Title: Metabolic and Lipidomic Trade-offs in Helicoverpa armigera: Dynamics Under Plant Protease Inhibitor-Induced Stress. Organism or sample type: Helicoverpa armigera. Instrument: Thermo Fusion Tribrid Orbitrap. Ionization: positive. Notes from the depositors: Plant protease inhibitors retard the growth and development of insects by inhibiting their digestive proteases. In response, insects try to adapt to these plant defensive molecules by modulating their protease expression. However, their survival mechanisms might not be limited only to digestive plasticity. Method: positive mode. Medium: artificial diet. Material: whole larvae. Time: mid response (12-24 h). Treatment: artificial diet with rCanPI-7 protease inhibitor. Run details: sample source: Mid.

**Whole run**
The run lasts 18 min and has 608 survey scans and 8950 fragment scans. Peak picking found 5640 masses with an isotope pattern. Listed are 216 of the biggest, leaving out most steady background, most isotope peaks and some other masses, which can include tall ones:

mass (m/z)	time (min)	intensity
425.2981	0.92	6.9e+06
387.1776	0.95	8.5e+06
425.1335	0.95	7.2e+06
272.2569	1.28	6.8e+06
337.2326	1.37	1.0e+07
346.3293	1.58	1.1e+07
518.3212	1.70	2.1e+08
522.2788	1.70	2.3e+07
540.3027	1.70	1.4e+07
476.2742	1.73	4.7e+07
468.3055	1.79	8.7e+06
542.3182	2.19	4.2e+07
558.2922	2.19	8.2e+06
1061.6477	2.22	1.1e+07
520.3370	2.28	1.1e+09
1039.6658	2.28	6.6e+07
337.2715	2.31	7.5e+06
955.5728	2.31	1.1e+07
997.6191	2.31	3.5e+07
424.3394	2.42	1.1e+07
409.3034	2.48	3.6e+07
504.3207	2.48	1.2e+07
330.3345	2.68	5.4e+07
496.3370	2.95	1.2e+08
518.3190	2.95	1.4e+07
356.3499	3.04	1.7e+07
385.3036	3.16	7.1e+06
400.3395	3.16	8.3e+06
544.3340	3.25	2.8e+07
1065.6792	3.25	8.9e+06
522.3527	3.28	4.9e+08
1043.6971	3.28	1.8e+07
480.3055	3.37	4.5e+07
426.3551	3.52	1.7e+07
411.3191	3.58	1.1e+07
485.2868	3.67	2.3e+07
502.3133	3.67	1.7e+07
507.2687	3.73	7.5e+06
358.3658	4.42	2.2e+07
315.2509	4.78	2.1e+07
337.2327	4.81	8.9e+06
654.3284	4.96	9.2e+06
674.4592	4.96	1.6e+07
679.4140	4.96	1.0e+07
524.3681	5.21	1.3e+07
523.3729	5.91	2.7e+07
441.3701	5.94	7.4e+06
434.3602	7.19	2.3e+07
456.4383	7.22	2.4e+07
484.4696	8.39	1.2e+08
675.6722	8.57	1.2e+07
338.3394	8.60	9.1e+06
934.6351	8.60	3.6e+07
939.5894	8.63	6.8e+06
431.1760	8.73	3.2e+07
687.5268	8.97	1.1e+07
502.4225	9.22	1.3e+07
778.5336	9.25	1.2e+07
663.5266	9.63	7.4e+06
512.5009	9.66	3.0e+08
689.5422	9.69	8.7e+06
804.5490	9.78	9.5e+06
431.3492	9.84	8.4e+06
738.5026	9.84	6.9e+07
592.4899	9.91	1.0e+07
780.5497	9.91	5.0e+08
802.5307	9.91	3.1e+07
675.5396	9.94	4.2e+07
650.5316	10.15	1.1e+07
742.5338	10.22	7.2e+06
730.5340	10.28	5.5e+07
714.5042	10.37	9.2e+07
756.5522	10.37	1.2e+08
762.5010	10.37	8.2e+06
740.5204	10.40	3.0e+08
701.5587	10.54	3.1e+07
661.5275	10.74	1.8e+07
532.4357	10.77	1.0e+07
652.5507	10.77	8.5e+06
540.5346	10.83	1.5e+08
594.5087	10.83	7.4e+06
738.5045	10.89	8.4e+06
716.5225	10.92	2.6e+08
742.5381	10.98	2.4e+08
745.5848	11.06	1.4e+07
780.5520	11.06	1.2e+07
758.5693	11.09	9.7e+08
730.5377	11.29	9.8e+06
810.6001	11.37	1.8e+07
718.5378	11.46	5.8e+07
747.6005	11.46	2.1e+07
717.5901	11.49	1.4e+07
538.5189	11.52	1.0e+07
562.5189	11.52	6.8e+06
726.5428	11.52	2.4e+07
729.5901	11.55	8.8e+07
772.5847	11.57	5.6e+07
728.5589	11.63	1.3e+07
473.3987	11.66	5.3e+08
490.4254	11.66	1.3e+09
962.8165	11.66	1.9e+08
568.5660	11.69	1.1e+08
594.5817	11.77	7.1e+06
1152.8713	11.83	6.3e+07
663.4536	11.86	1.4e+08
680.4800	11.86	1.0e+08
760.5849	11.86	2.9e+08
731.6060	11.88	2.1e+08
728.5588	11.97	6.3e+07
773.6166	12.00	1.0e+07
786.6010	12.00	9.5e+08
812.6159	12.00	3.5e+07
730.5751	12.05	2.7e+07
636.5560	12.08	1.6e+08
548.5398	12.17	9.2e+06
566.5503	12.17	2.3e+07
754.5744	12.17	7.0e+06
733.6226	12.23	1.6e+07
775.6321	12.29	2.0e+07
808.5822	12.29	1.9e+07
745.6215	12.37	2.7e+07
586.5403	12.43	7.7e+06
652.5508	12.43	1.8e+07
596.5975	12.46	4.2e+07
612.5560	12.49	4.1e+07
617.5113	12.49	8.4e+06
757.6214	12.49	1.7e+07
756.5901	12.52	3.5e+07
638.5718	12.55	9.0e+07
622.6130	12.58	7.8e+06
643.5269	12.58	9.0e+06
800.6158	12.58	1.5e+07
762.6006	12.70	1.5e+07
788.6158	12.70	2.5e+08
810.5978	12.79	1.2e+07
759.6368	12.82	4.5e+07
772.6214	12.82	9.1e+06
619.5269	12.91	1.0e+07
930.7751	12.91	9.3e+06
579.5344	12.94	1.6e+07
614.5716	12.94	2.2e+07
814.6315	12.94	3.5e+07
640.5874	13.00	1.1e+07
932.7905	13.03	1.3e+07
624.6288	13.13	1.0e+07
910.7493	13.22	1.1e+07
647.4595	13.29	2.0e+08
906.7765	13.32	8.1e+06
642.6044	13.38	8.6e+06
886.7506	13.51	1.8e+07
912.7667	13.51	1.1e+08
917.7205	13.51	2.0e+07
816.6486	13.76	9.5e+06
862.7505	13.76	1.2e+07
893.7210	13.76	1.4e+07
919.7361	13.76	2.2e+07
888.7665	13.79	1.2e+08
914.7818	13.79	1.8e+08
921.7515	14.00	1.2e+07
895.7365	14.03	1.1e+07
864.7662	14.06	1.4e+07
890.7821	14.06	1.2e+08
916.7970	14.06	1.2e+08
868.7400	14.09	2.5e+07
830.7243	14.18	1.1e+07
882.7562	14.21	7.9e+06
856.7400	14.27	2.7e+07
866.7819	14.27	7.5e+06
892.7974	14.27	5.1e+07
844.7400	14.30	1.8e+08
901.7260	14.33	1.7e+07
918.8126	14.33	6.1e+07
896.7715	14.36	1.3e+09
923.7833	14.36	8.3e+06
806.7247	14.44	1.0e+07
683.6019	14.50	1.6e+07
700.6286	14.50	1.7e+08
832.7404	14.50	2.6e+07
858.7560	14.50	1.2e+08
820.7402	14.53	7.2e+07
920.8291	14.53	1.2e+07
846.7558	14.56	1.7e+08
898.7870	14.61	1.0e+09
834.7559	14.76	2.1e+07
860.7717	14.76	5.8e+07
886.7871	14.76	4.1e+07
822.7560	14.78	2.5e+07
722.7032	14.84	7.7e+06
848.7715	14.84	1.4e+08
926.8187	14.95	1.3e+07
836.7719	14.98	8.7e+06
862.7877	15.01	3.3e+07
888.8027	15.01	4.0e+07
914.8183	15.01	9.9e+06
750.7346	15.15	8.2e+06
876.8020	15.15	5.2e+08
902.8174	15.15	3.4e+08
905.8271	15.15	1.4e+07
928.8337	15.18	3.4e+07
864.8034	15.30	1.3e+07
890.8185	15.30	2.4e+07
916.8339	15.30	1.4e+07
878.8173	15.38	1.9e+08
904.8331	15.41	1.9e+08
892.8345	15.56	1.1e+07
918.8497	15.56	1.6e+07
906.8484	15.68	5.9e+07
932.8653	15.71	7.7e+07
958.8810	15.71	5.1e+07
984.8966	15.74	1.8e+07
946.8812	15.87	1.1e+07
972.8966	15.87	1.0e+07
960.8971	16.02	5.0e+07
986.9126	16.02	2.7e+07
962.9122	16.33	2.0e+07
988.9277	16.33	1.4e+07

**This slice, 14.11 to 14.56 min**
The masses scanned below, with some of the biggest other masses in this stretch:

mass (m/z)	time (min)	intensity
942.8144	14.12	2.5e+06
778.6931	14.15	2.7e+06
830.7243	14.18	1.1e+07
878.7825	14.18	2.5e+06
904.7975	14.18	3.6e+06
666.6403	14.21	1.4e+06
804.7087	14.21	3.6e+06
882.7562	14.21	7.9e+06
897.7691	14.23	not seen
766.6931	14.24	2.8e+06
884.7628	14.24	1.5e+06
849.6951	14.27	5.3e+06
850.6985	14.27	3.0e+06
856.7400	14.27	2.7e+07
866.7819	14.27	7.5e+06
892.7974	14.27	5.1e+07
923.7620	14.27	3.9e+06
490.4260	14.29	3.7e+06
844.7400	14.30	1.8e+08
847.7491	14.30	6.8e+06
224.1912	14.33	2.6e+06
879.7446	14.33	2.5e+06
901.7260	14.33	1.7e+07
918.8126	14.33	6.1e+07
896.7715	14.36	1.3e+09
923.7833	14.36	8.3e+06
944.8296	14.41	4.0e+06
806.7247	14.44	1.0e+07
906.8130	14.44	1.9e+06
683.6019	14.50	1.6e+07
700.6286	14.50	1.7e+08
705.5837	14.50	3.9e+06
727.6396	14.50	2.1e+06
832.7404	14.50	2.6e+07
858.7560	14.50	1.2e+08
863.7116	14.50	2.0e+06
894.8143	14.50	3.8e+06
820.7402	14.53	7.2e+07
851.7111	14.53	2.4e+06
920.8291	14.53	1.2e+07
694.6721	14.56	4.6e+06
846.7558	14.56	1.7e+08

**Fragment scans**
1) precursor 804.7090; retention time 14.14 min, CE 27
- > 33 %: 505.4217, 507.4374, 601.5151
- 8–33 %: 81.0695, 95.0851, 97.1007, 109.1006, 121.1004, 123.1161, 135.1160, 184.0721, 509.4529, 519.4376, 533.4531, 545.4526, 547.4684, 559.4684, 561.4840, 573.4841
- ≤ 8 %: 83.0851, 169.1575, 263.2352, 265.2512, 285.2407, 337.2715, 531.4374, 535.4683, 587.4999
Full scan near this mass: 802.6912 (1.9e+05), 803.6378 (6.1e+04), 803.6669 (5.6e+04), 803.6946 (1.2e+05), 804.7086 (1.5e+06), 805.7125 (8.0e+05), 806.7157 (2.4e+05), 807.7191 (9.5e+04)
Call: C50H94NO6+; most likely C50H90O6 as [M+NH4]+. No structure assigned.
Fragment ions: 81.0695 C6H9+ | 83.0851 C6H11+ | 95.0851 C7H11+ | 97.1007 C7H13+ | 109.1006 C8H13+ | 121.1004 C9H13+ | 123.1161 C9H15+ | 135.1160 C10H15+ | 169.1575 C11H21O+ | 263.2352 C18H31O+ | 265.2512 C18H33O+ | 285.2407 C17H33O3+ | 337.2715 C21H37O3+ | 505.4217 C32H57O4+ | 507.4374 C32H59O4+ | 509.4529 C32H61O4+ | 519.4376 C33H59O4+ | 531.4374 C34H59O4+ | 533.4531 C34H61O4+ | 535.4683 C34H63O4+ | 545.4526 C35H61O4+ | 547.4684 C35H63O4+ | 559.4684 C36H63O4+ | 561.4840 C36H65O4+ | 573.4841 C37H65O4+ | 587.4999 C38H67O4+ | 601.5151 C39H69O4+

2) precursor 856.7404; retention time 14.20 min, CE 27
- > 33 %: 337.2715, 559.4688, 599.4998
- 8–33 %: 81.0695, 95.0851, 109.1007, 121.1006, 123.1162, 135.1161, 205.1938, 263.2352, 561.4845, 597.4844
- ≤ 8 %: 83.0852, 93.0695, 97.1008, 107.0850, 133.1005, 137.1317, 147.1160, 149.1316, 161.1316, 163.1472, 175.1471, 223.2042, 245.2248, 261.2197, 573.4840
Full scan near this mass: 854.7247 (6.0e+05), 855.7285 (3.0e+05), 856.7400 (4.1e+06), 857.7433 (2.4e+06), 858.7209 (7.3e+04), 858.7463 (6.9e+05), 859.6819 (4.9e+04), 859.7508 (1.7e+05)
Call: C54H98NO6+; most likely C54H94O6 as [M+NH4]+. No structure assigned.
Fragment ions: 81.0695 C6H9+ | 83.0852 C6H11+ | 93.0695 C7H9+ | 95.0851 C7H11+ | 97.1008 C7H13+ | 107.0850 C8H11+ | 109.1007 C8H13+ | 121.1006 C9H13+ | 123.1162 C9H15+ | 133.1005 C10H13+ | 135.1161 C10H15+ | 137.1317 C10H17+ | 147.1160 C11H15+ | 149.1316 C11H17+ | 161.1316 C12H17+ | 163.1472 C12H19+ | 175.1471 C13H19+ | 205.1938 C15H25+ | 223.2042 C15H27O+ | 245.2248 C18H29+ | 261.2197 C18H29O+ | 263.2352 C18H31O+ | 337.2715 C21H37O3+ | 559.4688 C36H63O4+ | 561.4845 C36H65O4+ | 573.4840 C37H65O4+ | 597.4844 C39H65O4+ | 599.4998 C39H67O4+

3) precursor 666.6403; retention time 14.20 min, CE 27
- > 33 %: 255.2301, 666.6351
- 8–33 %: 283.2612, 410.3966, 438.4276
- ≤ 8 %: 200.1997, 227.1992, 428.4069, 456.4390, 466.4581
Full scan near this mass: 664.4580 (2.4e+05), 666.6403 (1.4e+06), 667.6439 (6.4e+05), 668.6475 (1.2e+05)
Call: Tentative composition C42H84NO4+.
Possible structures for C42H83NO4 [M+H]+ (probability): heptadecan-9-yl 8-[(6-oxo-6-undecoxyhexyl)amino]octanoate, CCCCCCCCCCCOC(=O)CCCCCNCCCCCCCC(=O)OC(CCCCCCCC)CCCCCCCC 0.30 | nonyl 8-[(8-heptadecan-9-yloxy-8-oxooctyl)amino]octanoate, CCCCCCCCCOC(=O)CCCCCCCNCCCCCCCC(=O)OC(CCCCCCCC)CCCCCCCC 0.06 | something else 0.64
Fragment ions: 227.1992 C14H27O2+ | 255.2301 C16H31O2+ | 283.2612 C18H35O2+ | 410.3966 C26H52NO2+ | 438.4276 C28H56NO2+ | 666.6351 C42H84NO4+ precursor

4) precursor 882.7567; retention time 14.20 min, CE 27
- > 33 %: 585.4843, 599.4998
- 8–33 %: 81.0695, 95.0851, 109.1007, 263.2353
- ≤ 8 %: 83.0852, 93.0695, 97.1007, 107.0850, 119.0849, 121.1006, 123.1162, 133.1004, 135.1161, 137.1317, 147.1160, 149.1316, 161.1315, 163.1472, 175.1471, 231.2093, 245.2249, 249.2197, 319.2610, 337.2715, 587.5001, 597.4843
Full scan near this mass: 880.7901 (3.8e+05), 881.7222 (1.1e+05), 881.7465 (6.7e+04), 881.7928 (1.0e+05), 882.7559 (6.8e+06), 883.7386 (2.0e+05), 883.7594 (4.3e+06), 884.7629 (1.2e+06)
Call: C56H100NO6+; most likely C56H96O6 as [M+NH4]+. No structure assigned.
Fragment ions: 81.0695 C6H9+ | 93.0695 C7H9+ | 95.0851 C7H11+ | 107.0850 C8H11+ | 109.1007 C8H13+ | 121.1006 C9H13+ | 123.1162 C9H15+ | 133.1004 C10H13+ | 135.1161 C10H15+ | 147.1160 C11H15+ | 149.1316 C11H17+ | 161.1315 C12H17+ | 163.1472 C12H19+ | 175.1471 C13H19+ | 249.2197 C17H29O+ | 263.2353 C18H31O+ | 337.2715 C21H37O3+ | 585.4843 C38H65O4+ | 587.5001 C38H67O4+ | 599.4998 C39H67O4+

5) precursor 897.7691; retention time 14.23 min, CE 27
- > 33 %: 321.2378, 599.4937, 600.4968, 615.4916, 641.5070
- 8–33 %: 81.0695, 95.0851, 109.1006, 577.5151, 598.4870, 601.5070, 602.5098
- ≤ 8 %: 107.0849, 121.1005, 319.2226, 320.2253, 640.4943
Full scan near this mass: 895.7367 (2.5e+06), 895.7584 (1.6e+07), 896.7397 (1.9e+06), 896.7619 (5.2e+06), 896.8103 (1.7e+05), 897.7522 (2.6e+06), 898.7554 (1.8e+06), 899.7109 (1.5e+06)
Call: Tentative composition C56H101N2O6+. Another ion of the same compound would help confirm this.
Fragment ions: 81.0695 C6H9+ | 95.0851 C7H11+ | 107.0849 C8H11+ | 109.1006 C8H13+ | 121.1005 C9H13+ | 600.4968 C38H66NO4+ | 601.5070 C34H69N2O6+ | 602.5098 C38H68NO4+ | 615.4916 C39H67O5+ | 640.4943 C40H66NO5+ | 641.5070 C41H69O5+

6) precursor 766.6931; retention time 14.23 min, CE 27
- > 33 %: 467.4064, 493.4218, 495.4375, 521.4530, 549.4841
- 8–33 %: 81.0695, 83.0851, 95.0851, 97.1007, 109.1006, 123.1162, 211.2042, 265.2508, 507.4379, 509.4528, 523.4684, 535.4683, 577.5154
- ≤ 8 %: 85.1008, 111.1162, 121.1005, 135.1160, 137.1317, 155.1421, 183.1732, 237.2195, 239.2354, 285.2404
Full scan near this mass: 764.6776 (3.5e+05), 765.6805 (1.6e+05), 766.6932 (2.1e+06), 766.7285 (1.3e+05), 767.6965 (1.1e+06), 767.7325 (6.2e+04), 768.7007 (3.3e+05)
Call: C47H92NO6+; most likely C47H88O6 as [M+NH4]+. No structure assigned.
Fragment ions: 81.0695 C6H9+ | 83.0851 C6H11+ | 85.1008 C6H13+ | 95.0851 C7H11+ | 97.1007 C7H13+ | 109.1006 C8H13+ | 111.1162 C8H15+ | 121.1005 C9H13+ | 123.1162 C9H15+ | 135.1160 C10H15+ | 137.1317 C10H17+ | 155.1421 C10H19O+ | 183.1732 C12H23O+ | 211.2042 C14H27O+ | 237.2195 C16H29O+ | 239.2354 C16H31O+ | 265.2508 C18H33O+ | 285.2404 C17H33O3+ | 467.4064 C29H55O4+ | 493.4218 C31H57O4+ | 495.4375 C31H59O4+ | 507.4379 C32H59O4+ | 509.4528 C32H61O4+ | 521.4530 C33H61O4+ | 523.4684 C33H63O4+ | 535.4683 C34H63O4+ | 549.4841 C35H65O4+ | 577.5154 C37H69O4+ (C10H23NO2 lost)

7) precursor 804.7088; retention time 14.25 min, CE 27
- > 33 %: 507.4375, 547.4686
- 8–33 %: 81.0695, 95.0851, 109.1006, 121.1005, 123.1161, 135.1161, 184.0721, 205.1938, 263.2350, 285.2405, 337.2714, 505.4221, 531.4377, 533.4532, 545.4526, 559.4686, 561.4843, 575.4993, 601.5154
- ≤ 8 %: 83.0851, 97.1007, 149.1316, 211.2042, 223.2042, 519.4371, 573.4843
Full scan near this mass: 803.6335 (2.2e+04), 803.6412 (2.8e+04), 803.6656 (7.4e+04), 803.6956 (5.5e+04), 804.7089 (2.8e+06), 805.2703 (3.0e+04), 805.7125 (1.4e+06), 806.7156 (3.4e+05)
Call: C50H94NO6+; most likely C50H90O6 as [M+NH4]+. No structure assigned.
Fragment ions: 81.0695 C6H9+ | 83.0851 C6H11+ | 95.0851 C7H11+ | 97.1007 C7H13+ | 109.1006 C8H13+ | 121.1005 C9H13+ | 123.1161 C9H15+ | 135.1161 C10H15+ | 149.1316 C11H17+ | 205.1938 C15H25+ | 211.2042 C14H27O+ | 223.2042 C15H27O+ | 263.2350 C18H31O+ | 285.2405 C17H33O3+ | 337.2714 C21H37O3+ | 505.4221 C32H57O4+ | 507.4375 C32H59O4+ | 519.4371 C33H59O4+ | 531.4377 C34H59O4+ | 533.4532 C34H61O4+ | 545.4526 C35H61O4+ | 547.4686 C35H63O4+ | 559.4686 C36H63O4+ | 561.4843 C36H65O4+ | 573.4843 C37H65O4+ | 575.4993 C37H67O4+ | 601.5154 C39H69O4+

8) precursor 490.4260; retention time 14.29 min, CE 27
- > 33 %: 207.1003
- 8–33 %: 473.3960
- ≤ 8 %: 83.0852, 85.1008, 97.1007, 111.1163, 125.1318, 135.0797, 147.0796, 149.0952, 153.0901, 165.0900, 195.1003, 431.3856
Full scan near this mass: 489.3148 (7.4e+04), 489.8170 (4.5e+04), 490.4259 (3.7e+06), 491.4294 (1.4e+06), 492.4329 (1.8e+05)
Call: alpha-TOCHOPHERYL ACETATE, CC(=O)Oc1c(C)c(C)c2c(c1C)CCC(C)(CCCC(C)CCCC(C)CCCC(C)C)O2 or a close isomer (C31H52O3, [M+NH4]+). Class: Prenol lipids.
Possible structures for C31H52O3 [M+NH4]+ (probability): alpha-TOCHOPHERYL ACETATE, CC(=O)Oc1c(C)c(C)c2c(c1C)CCC(C)(CCCC(C)CCCC(C)CCCC(C)C)O2 0.39 | CCCCCCCCCCCCCCCCC1(C)CCc2c(C)c(OC(C)=O)c(C)c(C)c2O1 0.05 | CC(=O)Oc1c(C)c(C)c2c(c1C)CCC(C)(CCCCC(C)CCCC(C)CCC(C)C)O2 0.04 | CCC(C)CCCC(C)CCCC(C)CCC1(C)CCc2c(C)c(OC(C)=O)c(C)c(C)c2O1 0.03 | CCC(CCCC(C)CCCC(C)C)CCC1(C)CCc2c(C)c(OC(C)=O)c(C)c(C)c2O1 0.03 | something else 0.46
Fragment ions: 165.0900 C10H13O2+ | 207.1003 C12H15O3+ | 431.3856 C29H51O2+ (C2H5NO lost) | 473.3960 C31H53O3+ (NH3 lost)

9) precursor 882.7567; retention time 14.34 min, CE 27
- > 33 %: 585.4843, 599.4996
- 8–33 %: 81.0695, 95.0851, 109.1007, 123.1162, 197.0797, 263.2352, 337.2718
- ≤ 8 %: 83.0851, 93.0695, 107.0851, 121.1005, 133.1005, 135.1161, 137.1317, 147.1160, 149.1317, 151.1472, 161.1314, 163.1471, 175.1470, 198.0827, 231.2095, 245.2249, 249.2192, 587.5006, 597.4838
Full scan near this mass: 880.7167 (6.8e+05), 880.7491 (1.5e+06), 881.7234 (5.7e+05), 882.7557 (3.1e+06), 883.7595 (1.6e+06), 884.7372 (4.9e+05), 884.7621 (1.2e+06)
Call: C56H100NO6+; most likely C56H96O6 as [M+NH4]+. No structure assigned.
Fragment ions: 81.0695 C6H9+ | 93.0695 C7H9+ | 95.0851 C7H11+ | 107.0851 C8H11+ | 109.1007 C8H13+ | 121.1005 C9H13+ | 123.1162 C9H15+ | 133.1005 C10H13+ | 135.1161 C10H15+ | 137.1317 C10H17+ | 147.1160 C11H15+ | 149.1317 C11H17+ | 161.1314 C12H17+ | 175.1470 C13H19+ | 197.0797 C10H13O4+ | 249.2192 C17H29O+ | 263.2352 C18H31O+ | 337.2718 C21H37O3+ | 585.4843 C38H65O4+ | 587.5006 C38H67O4+ | 597.4838 C39H65O4+ | 599.4996 C39H67O4+

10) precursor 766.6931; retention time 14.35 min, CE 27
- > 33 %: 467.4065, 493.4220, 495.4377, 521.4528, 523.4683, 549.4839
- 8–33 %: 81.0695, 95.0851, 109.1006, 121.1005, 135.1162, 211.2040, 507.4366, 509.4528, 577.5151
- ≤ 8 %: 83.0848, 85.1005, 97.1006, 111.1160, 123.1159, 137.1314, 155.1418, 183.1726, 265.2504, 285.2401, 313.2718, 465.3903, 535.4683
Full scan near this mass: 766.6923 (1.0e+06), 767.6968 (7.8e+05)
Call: C47H92NO6+; most likely C47H88O6 as [M+NH4]+. No structure assigned. Class: Glycerolipids.
Fragment ions: 81.0695 C6H9+ | 83.0848 C6H11+ | 85.1005 C6H13+ | 95.0851 C7H11+ | 97.1006 C7H13+ | 109.1006 C8H13+ | 111.1160 C8H15+ | 121.1005 C9H13+ | 123.1159 C9H15+ | 135.1162 C10H15+ | 137.1314 C10H17+ | 155.1418 C10H19O+ | 183.1726 C12H23O+ | 211.2040 C14H27O+ | 265.2504 C18H33O+ | 285.2401 C17H33O3+ | 313.2718 C19H37O3+ | 465.3903 C29H53O4+ | 467.4065 C29H55O4+ | 493.4220 C31H57O4+ | 495.4377 C31H59O4+ | 507.4366 C32H59O4+ | 509.4528 C32H61O4+ | 521.4528 C33H61O4+ | 523.4683 C33H63O4+ | 535.4683 C34H63O4+ | 549.4839 C35H65O4+ | 577.5151 C37H69O4+ (C10H23NO2 lost)

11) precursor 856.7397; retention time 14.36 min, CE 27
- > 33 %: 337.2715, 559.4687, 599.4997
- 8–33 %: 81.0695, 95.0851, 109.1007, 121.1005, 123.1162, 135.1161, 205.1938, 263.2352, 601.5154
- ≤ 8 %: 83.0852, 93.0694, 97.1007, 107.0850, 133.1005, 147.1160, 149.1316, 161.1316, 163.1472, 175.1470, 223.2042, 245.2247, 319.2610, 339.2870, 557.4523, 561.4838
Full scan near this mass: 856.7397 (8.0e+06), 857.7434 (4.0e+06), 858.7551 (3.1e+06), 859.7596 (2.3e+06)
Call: C54H98NO6+; most likely C54H94O6 as [M+NH4]+. No structure assigned.
Fragment ions: 81.0695 C6H9+ | 83.0852 C6H11+ | 93.0694 C7H9+ | 95.0851 C7H11+ | 107.0850 C8H11+ | 109.1007 C8H13+ | 121.1005 C9H13+ | 123.1162 C9H15+ | 135.1161 C10H15+ | 149.1316 C11H17+ | 161.1316 C12H17+ | 163.1472 C12H19+ | 205.1938 C15H25+ | 223.2042 C15H27O+ | 245.2247 C18H29+ | 263.2352 C18H31O+ | 337.2715 C21H37O3+ | 559.4687 C36H63O4+ | 599.4997 C39H67O4+ | 601.5154 C39H69O4+

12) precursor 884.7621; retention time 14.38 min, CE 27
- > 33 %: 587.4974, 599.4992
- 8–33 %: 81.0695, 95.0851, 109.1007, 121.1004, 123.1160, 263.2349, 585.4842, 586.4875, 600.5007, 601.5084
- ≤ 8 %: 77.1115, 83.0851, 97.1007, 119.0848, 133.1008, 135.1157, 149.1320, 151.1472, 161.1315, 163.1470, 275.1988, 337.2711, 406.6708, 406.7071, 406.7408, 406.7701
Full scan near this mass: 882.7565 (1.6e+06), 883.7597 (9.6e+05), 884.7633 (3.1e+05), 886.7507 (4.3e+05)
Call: The ion is C56H102NO6+.
Fragment ions: 81.0695 C6H9+ | 83.0851 C6H11+ | 95.0851 C7H11+ | 97.1007 C7H13+ | 109.1007 C8H13+ | 119.0848 C9H11+ | 121.1004 C9H13+ | 123.1160 C9H15+ | 133.1008 C10H13+ | 135.1157 C10H15+ | 149.1320 C11H17+ | 151.1472 C11H19+ | 161.1315 C12H17+ | 163.1470 C12H19+ | 263.2349 C18H31O+ | 275.1988 C18H27O2+ | 337.2711 C21H37O3+ | 585.4842 C38H65O4+ | 587.4974 C38H67O4+ | 599.4992 C39H67O4+ | 600.5007 C38H66NO4+

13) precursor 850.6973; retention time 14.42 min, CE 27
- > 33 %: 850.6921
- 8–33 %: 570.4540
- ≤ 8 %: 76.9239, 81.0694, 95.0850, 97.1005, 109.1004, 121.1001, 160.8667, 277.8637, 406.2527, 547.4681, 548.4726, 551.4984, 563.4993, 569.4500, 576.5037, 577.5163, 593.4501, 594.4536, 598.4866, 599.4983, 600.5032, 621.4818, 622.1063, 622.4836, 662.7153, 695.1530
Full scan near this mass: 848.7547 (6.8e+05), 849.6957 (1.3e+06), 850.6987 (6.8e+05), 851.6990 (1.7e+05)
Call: Tentative composition C53H94NaO6+.

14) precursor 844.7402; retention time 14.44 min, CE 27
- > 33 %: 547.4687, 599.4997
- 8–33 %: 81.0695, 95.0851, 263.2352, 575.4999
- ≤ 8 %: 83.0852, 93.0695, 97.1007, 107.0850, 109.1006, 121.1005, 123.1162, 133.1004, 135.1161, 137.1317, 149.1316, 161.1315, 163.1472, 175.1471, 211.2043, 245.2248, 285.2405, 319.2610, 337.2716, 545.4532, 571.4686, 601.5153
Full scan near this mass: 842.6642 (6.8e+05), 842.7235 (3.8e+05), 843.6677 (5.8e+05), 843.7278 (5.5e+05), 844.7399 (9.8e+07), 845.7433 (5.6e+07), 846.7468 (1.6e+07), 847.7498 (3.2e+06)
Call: C53H98NO6+; most likely C53H94O6 as [M+NH4]+. No structure assigned. Class: Glycerolipids.
Fragment ions: 81.0695 C6H9+ | 95.0851 C7H11+ | 109.1006 C8H13+ | 121.1005 C9H13+ | 123.1162 C9H15+ | 211.2043 C14H27O+ | 263.2352 C18H31O+ | 545.4532 C35H61O4+ | 547.4687 C35H63O4+ | 571.4686 C37H63O4+ | 575.4999 C37H67O4+ | 599.4997 C39H67O4+ | 601.5153 C39H69O4+

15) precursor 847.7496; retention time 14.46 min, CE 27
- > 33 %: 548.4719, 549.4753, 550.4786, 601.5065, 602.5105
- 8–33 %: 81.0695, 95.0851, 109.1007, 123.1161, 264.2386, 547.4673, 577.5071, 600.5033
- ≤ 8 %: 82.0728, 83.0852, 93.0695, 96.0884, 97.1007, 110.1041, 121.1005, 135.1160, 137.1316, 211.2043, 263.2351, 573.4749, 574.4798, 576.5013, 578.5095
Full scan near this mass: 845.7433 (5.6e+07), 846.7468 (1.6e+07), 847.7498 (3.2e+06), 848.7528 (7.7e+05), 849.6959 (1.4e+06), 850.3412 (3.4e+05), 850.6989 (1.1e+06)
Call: The ion is C52H99N2O6+. Another ion of the same compound would help confirm this.
Fragment ions: 81.0695 C6H9+ | 83.0852 C6H11+ | 93.0695 C7H9+ | 95.0851 C7H11+ | 97.1007 C7H13+ | 109.1007 C8H13+ | 121.1005 C9H13+ | 123.1161 C9H15+ | 135.1160 C10H15+ | 137.1316 C10H17+ | 211.2043 C14H27O+ | 263.2351 C18H31O+ | 549.4753 C30H65N2O6+ | 550.4786 C34H64NO4+ | 573.4749 C32H65N2O6+ | 574.4798 C36H64NO4+ | 576.5013 C36H66NO4+ | 577.5071 C32H69N2O6+ | 578.5095 C36H68NO4+ | 601.5065 C34H69N2O6+ | 602.5105 C38H68NO4+

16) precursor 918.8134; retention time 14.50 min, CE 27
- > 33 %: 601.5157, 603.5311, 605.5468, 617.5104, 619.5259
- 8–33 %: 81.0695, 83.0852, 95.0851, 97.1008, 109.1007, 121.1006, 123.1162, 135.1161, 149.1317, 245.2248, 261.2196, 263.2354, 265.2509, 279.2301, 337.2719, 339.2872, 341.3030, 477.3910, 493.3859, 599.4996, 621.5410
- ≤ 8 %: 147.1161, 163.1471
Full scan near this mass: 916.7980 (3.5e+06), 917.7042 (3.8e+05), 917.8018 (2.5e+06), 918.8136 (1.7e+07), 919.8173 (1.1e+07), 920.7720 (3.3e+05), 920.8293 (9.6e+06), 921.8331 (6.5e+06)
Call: C57H108NO7+; most likely C57H104O7 as [M+NH4]+. No structure assigned. Class: Glycerolipids.
Fragment ions: 81.0695 C6H9+ | 83.0852 C6H11+ | 95.0851 C7H11+ | 97.1008 C7H13+ | 109.1007 C8H13+ | 121.1006 C9H13+ | 123.1162 C9H15+ | 135.1161 C10H15+ | 147.1161 C11H15+ | 149.1317 C11H17+ | 163.1471 C12H19+ | 245.2248 C18H29+ | 261.2196 C18H29O+ | 263.2354 C18H31O+ | 265.2509 C18H33O+ | 279.2301 C18H31O2+ | 337.2719 C21H37O3+ | 339.2872 C21H39O3+ | 341.3030 C21H41O3+ | 477.3910 C30H53O4+ | 601.5157 C39H69O4+ | 603.5311 C39H71O4+ | 605.5468 C39H73O4+ | 617.5104 C39H69O5+ | 619.5259 C39H71O5+ | 621.5410 C39H73O5+

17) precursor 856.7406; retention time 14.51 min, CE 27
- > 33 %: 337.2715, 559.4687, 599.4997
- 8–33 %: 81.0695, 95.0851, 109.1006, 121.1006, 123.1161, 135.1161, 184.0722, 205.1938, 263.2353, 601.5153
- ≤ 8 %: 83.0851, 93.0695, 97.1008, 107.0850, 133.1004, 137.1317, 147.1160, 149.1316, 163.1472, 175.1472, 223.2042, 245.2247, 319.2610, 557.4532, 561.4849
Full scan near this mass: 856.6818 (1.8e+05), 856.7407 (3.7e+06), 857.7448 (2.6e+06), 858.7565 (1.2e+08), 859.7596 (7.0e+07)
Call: C54H98NO6+; most likely C54H94O6 as [M+NH4]+. No structure assigned.
Fragment ions: 81.0695 C6H9+ | 83.0851 C6H11+ | 93.0695 C7H9+ | 95.0851 C7H11+ | 107.0850 C8H11+ | 109.1006 C8H13+ | 121.1006 C9H13+ | 123.1161 C9H15+ | 135.1161 C10H15+ | 149.1316 C11H17+ | 163.1472 C12H19+ | 205.1938 C15H25+ | 223.2042 C15H27O+ | 245.2247 C18H29+ | 263.2353 C18H31O+ | 337.2715 C21H37O3+ | 557.4532 C36H61O4+ | 559.4687 C36H63O4+ | 599.4997 C39H67O4+ | 601.5153 C39H69O4+

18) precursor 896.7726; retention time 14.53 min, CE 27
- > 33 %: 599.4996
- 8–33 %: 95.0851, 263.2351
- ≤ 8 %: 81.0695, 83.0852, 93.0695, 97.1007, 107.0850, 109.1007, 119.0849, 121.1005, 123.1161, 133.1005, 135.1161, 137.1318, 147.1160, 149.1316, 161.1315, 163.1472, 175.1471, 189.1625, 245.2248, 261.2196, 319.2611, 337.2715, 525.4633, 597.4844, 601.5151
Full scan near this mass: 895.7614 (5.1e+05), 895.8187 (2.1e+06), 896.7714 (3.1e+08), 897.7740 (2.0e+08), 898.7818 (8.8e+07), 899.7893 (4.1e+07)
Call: Tentative composition C57H102NO6+.
Fragment ions: 81.0695 C6H9+ | 95.0851 C7H11+ | 109.1007 C8H13+ | 123.1161 C9H15+ | 263.2351 C18H31O+ | 337.2715 C21H37O3+ | 599.4996 C39H67O4+

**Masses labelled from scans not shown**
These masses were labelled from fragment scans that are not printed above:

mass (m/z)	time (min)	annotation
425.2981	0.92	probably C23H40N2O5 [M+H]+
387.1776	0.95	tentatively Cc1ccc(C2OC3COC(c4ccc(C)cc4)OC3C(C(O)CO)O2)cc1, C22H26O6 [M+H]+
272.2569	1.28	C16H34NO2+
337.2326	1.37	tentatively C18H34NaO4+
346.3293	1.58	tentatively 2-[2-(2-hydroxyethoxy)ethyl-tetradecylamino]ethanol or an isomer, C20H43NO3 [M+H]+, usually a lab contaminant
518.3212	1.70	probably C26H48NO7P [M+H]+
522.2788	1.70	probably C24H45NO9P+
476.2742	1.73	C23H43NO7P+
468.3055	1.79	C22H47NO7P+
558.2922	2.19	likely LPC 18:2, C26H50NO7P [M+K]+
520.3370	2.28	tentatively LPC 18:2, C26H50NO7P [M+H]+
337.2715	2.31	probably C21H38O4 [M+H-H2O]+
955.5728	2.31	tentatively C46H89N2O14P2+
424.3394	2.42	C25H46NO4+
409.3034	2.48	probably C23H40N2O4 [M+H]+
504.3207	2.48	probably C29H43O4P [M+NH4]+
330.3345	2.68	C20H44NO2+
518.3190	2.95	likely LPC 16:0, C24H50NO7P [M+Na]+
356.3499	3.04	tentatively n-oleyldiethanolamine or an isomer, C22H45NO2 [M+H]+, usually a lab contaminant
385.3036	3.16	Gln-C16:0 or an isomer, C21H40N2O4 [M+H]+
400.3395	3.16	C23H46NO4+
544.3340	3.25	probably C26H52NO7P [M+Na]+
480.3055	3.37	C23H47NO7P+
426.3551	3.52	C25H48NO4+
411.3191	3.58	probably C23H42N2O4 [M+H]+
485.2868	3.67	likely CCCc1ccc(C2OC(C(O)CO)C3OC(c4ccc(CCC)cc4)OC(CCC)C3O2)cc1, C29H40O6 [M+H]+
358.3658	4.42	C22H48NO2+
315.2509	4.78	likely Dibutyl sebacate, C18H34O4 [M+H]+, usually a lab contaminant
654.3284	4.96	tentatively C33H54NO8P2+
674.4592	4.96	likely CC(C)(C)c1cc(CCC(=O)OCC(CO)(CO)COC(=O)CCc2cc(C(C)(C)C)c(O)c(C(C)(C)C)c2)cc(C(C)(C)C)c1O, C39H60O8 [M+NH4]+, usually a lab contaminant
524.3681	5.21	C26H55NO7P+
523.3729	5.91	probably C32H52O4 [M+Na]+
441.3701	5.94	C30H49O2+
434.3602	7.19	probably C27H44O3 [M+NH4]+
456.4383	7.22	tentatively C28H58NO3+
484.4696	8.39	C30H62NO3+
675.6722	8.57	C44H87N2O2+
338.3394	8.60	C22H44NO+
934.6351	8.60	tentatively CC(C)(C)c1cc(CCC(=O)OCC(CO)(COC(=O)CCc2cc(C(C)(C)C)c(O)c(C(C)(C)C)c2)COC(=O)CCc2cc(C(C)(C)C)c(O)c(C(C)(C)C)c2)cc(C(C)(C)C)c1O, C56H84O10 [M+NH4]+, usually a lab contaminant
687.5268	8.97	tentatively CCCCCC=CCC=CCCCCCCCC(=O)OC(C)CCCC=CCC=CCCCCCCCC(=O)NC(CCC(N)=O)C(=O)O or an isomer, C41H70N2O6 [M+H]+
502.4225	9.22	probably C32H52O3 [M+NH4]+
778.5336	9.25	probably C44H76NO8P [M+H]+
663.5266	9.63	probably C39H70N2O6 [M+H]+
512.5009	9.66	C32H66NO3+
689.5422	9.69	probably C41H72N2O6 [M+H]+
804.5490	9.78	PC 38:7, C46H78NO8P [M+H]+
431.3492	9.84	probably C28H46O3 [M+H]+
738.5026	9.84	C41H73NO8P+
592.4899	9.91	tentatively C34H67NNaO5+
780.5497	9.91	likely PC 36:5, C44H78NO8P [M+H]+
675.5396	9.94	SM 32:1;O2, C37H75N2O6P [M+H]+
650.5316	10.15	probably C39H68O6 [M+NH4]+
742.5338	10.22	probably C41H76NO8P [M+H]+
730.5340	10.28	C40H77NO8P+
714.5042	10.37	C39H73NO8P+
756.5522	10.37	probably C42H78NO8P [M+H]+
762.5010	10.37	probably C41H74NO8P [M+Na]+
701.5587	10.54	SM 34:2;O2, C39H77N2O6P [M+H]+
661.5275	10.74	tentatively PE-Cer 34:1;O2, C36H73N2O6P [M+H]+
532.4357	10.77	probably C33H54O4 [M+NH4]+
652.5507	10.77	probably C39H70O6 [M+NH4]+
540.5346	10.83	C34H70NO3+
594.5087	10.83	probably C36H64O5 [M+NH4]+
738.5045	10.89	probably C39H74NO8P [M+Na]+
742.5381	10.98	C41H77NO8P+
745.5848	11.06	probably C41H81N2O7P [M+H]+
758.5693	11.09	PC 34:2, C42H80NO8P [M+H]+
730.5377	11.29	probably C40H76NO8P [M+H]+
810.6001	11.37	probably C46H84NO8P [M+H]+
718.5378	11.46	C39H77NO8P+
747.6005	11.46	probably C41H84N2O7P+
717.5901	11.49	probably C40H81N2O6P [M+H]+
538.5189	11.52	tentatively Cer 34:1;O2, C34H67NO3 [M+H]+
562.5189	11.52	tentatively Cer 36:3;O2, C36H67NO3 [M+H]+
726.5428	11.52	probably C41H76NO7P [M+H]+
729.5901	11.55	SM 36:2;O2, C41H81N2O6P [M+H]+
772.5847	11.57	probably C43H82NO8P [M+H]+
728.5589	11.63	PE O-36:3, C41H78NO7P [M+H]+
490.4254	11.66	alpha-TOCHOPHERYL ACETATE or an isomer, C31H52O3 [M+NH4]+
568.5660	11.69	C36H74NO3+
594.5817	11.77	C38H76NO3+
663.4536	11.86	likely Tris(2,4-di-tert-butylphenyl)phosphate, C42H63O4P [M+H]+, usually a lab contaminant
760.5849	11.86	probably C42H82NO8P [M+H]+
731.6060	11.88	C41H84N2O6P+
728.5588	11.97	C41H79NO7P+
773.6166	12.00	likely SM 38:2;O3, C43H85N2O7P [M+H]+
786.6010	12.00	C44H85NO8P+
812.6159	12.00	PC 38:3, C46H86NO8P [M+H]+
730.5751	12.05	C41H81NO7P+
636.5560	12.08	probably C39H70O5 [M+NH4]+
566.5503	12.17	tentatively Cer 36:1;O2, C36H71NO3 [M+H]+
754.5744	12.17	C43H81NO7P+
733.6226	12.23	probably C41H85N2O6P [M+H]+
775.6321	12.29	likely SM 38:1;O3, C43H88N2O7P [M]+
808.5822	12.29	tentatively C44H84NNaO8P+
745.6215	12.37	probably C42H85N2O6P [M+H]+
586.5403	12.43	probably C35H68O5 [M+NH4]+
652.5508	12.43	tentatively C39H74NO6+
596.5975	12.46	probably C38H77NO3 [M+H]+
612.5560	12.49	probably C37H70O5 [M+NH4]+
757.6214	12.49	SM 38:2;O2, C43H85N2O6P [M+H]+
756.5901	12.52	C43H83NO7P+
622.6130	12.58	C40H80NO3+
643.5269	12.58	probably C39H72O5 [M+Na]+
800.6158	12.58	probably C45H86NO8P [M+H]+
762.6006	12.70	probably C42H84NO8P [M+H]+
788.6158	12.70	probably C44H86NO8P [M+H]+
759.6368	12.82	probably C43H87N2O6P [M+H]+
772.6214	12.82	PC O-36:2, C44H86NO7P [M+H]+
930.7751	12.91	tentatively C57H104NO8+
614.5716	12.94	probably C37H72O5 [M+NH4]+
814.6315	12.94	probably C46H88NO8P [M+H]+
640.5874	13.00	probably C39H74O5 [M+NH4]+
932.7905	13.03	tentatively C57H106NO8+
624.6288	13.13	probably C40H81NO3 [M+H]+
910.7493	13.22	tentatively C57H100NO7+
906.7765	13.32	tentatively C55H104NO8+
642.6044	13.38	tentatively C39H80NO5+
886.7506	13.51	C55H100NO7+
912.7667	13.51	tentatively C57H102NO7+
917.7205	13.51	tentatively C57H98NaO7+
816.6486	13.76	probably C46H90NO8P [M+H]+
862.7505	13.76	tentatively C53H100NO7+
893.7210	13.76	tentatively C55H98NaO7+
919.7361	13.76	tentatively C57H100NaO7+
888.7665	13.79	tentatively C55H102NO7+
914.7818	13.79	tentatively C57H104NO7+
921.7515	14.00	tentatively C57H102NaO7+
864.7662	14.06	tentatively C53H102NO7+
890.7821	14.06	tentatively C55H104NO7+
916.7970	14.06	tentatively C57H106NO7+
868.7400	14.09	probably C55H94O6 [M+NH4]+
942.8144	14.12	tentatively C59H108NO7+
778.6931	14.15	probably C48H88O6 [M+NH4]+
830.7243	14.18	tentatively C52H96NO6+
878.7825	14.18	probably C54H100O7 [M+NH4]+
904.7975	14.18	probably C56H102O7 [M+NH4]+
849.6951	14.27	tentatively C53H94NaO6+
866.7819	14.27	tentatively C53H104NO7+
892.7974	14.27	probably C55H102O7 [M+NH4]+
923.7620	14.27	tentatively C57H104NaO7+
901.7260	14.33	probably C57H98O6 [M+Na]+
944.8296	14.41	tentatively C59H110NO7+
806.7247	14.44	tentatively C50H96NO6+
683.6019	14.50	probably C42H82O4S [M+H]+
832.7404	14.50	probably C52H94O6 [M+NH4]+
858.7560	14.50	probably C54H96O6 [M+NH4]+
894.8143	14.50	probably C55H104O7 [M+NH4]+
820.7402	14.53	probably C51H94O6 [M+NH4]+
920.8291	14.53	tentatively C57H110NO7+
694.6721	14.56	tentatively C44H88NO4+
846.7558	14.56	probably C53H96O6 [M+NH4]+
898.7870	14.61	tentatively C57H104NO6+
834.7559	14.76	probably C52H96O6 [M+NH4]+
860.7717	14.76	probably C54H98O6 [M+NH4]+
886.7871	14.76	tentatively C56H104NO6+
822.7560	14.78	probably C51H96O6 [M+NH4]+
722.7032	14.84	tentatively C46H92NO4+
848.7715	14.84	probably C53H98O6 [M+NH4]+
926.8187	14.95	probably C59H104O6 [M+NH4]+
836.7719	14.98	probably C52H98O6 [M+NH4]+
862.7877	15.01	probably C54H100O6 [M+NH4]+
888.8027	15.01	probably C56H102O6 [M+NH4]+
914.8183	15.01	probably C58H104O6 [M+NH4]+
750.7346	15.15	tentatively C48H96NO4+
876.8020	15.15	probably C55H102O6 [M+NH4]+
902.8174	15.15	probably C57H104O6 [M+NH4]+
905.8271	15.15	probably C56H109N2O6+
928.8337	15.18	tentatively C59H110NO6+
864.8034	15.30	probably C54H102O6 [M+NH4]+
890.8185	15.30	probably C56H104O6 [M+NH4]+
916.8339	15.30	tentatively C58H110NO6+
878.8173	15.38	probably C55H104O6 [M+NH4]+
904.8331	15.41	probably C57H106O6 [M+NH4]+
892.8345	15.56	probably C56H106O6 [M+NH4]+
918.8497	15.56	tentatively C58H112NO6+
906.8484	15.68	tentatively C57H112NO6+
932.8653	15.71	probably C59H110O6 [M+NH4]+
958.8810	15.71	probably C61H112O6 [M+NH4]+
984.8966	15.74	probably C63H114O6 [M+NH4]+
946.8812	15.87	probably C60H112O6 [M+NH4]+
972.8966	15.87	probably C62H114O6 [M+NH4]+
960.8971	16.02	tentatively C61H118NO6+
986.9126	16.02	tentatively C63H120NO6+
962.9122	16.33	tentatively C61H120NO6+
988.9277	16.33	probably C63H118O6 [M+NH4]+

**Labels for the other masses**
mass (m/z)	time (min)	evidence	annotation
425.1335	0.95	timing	probably [M+K]+ of the molecule that gives 387.1776 (C22H26O6)
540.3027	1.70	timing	probably [M+Na]+ of the molecule that gives 518.3212 (C26H48NO7P)
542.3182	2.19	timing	probably [M+Na]+ of the molecule that gives 558.2922 (likely LPC 18:2)
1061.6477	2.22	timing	probably [2M+Na]+ of the molecule that gives 558.2922 (likely LPC 18:2)
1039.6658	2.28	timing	probably [2M+H]+ of the molecule that gives 520.3370 (tentatively LPC 18:2)
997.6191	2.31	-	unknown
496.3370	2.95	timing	probably [M+H]+ of the molecule that gives 518.3190 (likely LPC 16:0)
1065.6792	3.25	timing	probably [2M+Na]+ of the molecule that gives 544.3340 (C26H52NO7P)
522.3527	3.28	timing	probably [M+H]+ of the molecule that gives 544.3340 (C26H52NO7P)
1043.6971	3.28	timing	probably [2M+H]+ of the molecule that gives 544.3340 (C26H52NO7P)
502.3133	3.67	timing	probably [M+NH4]+ of the molecule that gives 485.2868 (C29H40O6)
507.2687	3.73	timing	probably [M+Na]+ of the molecule that gives 485.2868 (C29H40O6)
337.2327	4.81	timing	probably [M+Na]+ of the molecule that gives 315.2509 (likely Dibutyl sebacate), usually a lab contaminant
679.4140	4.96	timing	probably [M+Na]+ of the molecule that gives 674.4592 (C39H60O8), usually a lab contaminant
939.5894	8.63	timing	probably [M+Na]+ of the molecule that gives 934.6351 (C56H84O10), usually a lab contaminant
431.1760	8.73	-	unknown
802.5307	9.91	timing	probably [M+Na]+ of the molecule that gives 780.5497 (likely PC 36:5)
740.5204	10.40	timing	probably [M+H]+ of the molecule that gives 762.5010 (C41H74NO8P)
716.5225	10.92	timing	probably [M+H]+ of the molecule that gives 738.5045 (C39H74NO8P)
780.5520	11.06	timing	probably [M+Na]+ of the molecule that gives 758.5693 (PC 34:2)
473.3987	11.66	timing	probably [M+H]+ of the molecule that gives 490.4254 (alpha-TOCHOPHERYL ACETATE or an isomer)
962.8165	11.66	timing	probably [2M+NH4]+ of the molecule that gives 490.4254 (alpha-TOCHOPHERYL ACETATE or an isomer)
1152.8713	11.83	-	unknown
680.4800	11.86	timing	probably [M+NH4]+ of the molecule that gives 663.4536 (likely Tris(2,4-di-tert-butylphenyl)phosphate), usually a lab contaminant
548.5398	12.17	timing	probably [M+H-H2O]+ of the molecule that gives 566.5503 (tentatively Cer 36:1;O2)
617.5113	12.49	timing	probably [M+Na]+ of the molecule that gives 612.5560 (C37H70O5)
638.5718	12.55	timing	probably [M+NH4]+ of the molecule that gives 643.5269 (C39H72O5)
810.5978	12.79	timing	probably [M+Na]+ of the molecule that gives 788.6158 (C44H86NO8P)
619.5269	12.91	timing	probably [M+Na]+ of the molecule that gives 614.5716 (C37H72O5)
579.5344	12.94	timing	probably [M+H-H2O]+ of the molecule that gives 614.5716 (C37H72O5)
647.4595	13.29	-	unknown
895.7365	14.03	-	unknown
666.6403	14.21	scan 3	tentatively C42H84NO4+
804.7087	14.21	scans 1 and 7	probably C50H90O6 [M+NH4]+
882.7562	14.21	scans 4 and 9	probably C56H96O6 [M+NH4]+
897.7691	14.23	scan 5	tentatively C56H101N2O6+ (not in the survey scan, so doubtful)
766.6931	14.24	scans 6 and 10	probably C47H88O6 [M+NH4]+
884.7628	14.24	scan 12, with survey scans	probably an isotope peak of 882.7562, and not the ion that its scan alone suggests
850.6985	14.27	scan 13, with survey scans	probably an isotope peak of 849.6951
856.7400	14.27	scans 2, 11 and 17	probably C54H94O6 [M+NH4]+
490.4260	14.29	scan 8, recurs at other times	alpha-TOCHOPHERYL ACETATE or an isomer, C31H52O3 [M+NH4]+ (perhaps background, or a peak's tail)
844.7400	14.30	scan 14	probably C53H94O6 [M+NH4]+
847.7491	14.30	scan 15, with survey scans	probably an isotope peak of 844.7400, and not the ion that its scan alone suggests
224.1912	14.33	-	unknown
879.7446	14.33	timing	probably [M+H]+ of the molecule that gives 901.7260 (C57H98O6)
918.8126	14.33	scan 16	probably C57H104O7 [M+NH4]+
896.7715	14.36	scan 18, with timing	probably [M+NH4]+ of the molecule that gives 901.7260 (C57H98O6)
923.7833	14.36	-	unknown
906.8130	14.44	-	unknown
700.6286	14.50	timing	probably [M+NH4]+ of the molecule that gives 683.6019 (C42H82O4S)
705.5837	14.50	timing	probably [M+Na]+ of the molecule that gives 683.6019 (C42H82O4S)
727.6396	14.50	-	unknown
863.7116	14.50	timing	probably [M+Na]+ of the molecule that gives 858.7560 (C54H96O6)
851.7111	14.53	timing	probably [M+Na]+ of the molecule that gives 846.7558 (C53H96O6)

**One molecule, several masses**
- At 0.95 min, 2 masses probably come from one molecule, tentatively Cc1ccc(C2OC3COC(c4ccc(C)cc4)OC3C(C(O)CO)O2)cc1 (C22H26O6): 387.1776 [M+H]+ and 425.1335 [M+K]+.
- At 1.70 min, 2 masses probably come from one molecule, C26H48NO7P: 518.3212 [M+H]+ and 540.3027 [M+Na]+.
- At 2.19 min, 3 masses probably come from one molecule, likely LPC 18:2 (C26H50NO7P): 558.2922 [M+K]+, 542.3182 [M+Na]+ and 1061.6477 [2M+Na]+.
- At 2.28 min, 2 masses probably come from one molecule, tentatively LPC 18:2 (C26H50NO7P): 520.3370 [M+H]+ and 1039.6658 [2M+H]+.
- At 2.95 min, 2 masses probably come from one molecule, likely LPC 16:0 (C24H50NO7P): 518.3190 [M+Na]+ and 496.3370 [M+H]+.
- At 3.25 min, 4 masses probably come from one molecule, C26H52NO7P: 544.3340 [M+Na]+, 522.3527 [M+H]+, 1043.6971 [2M+H]+ and 1065.6792 [2M+Na]+.
- At 3.67 min, 3 masses probably come from one molecule, likely CCCc1ccc(C2OC(C(O)CO)C3OC(c4ccc(CCC)cc4)OC(CCC)C3O2)cc1 (C29H40O6): 485.2868 [M+H]+, 507.2687 [M+Na]+ and 502.3133 [M+NH4]+.
- At 4.78 min, 2 masses probably come from one molecule, likely Dibutyl sebacate (C18H34O4), usually a lab contaminant: 315.2509 [M+H]+ and 337.2327 [M+Na]+.
- At 4.96 min, 2 masses probably come from one molecule, likely CC(C)(C)c1cc(CCC(=O)OCC(CO)(CO)COC(=O)CCc2cc(C(C)(C)C)c(O)c(C(C)(C)C)c2)cc(C(C)(C)C)c1O (C39H60O8), usually a lab contaminant: 674.4592 [M+NH4]+ and 679.4140 [M+Na]+.
- At 8.60 min, 2 masses probably come from one molecule, tentatively CC(C)(C)c1cc(CCC(=O)OCC(CO)(COC(=O)CCc2cc(C(C)(C)C)c(O)c(C(C)(C)C)c2)COC(=O)CCc2cc(C(C)(C)C)c(O)c(C(C)(C)C)c2)cc(C(C)(C)C)c1O (C56H84O10), usually a lab contaminant: 934.6351 [M+NH4]+ and 939.5894 [M+Na]+.
- At 9.91 min, 2 masses probably come from one molecule, likely PC 36:5 (C44H78NO8P): 780.5497 [M+H]+ and 802.5307 [M+Na]+.
- At 10.37 min, 2 masses probably come from one molecule, C41H74NO8P: 762.5010 [M+Na]+ and 740.5204 [M+H]+.
- At 10.89 min, 2 masses probably come from one molecule, C39H74NO8P: 738.5045 [M+Na]+ and 716.5225 [M+H]+.
- At 11.09 min, 2 masses probably come from one molecule, PC 34:2 (C42H80NO8P): 758.5693 [M+H]+ and 780.5520 [M+Na]+.
- At 11.66 min, 3 masses probably come from one molecule, alpha-TOCHOPHERYL ACETATE or an isomer (C31H52O3): 490.4254 [M+NH4]+, 473.3987 [M+H]+ and 962.8165 [2M+NH4]+.
- At 11.86 min, 2 masses probably come from one molecule, likely Tris(2,4-di-tert-butylphenyl)phosphate (C42H63O4P), usually a lab contaminant: 663.4536 [M+H]+ and 680.4800 [M+NH4]+.
- At 12.17 min, 2 masses probably come from one molecule, tentatively Cer 36:1;O2 (C36H71NO3): 566.5503 [M+H]+ and 548.5398 [M+H-H2O]+.
- At 12.49 min, 2 masses probably come from one molecule, C37H70O5: 612.5560 [M+NH4]+ and 617.5113 [M+Na]+.
- At 12.58 min, 2 masses probably come from one molecule, C39H72O5: 643.5269 [M+Na]+ and 638.5718 [M+NH4]+.
- At 12.70 min, 2 masses probably come from one molecule, C44H86NO8P: 788.6158 [M+H]+ and 810.5978 [M+Na]+.
- At 12.94 min, 3 masses probably come from one molecule, C37H72O5: 614.5716 [M+NH4]+, 619.5269 [M+Na]+ and 579.5344 [M+H-H2O]+.
- At 14.33 min, 3 masses probably come from one molecule, C57H98O6: 901.7260 [M+Na]+, 879.7446 [M+H]+ and 896.7715 [M+NH4]+.
- At 14.50 min, 2 masses probably come from one molecule, C54H96O6: 858.7560 [M+NH4]+ and 863.7116 [M+Na]+.
- At 14.50 min, 3 masses probably come from one molecule, C42H82O4S: 683.6019 [M+H]+, 705.5837 [M+Na]+ and 700.6286 [M+NH4]+.
- At 14.56 min, 2 masses probably come from one molecule, C53H96O6: 846.7558 [M+NH4]+ and 851.7111 [M+Na]+.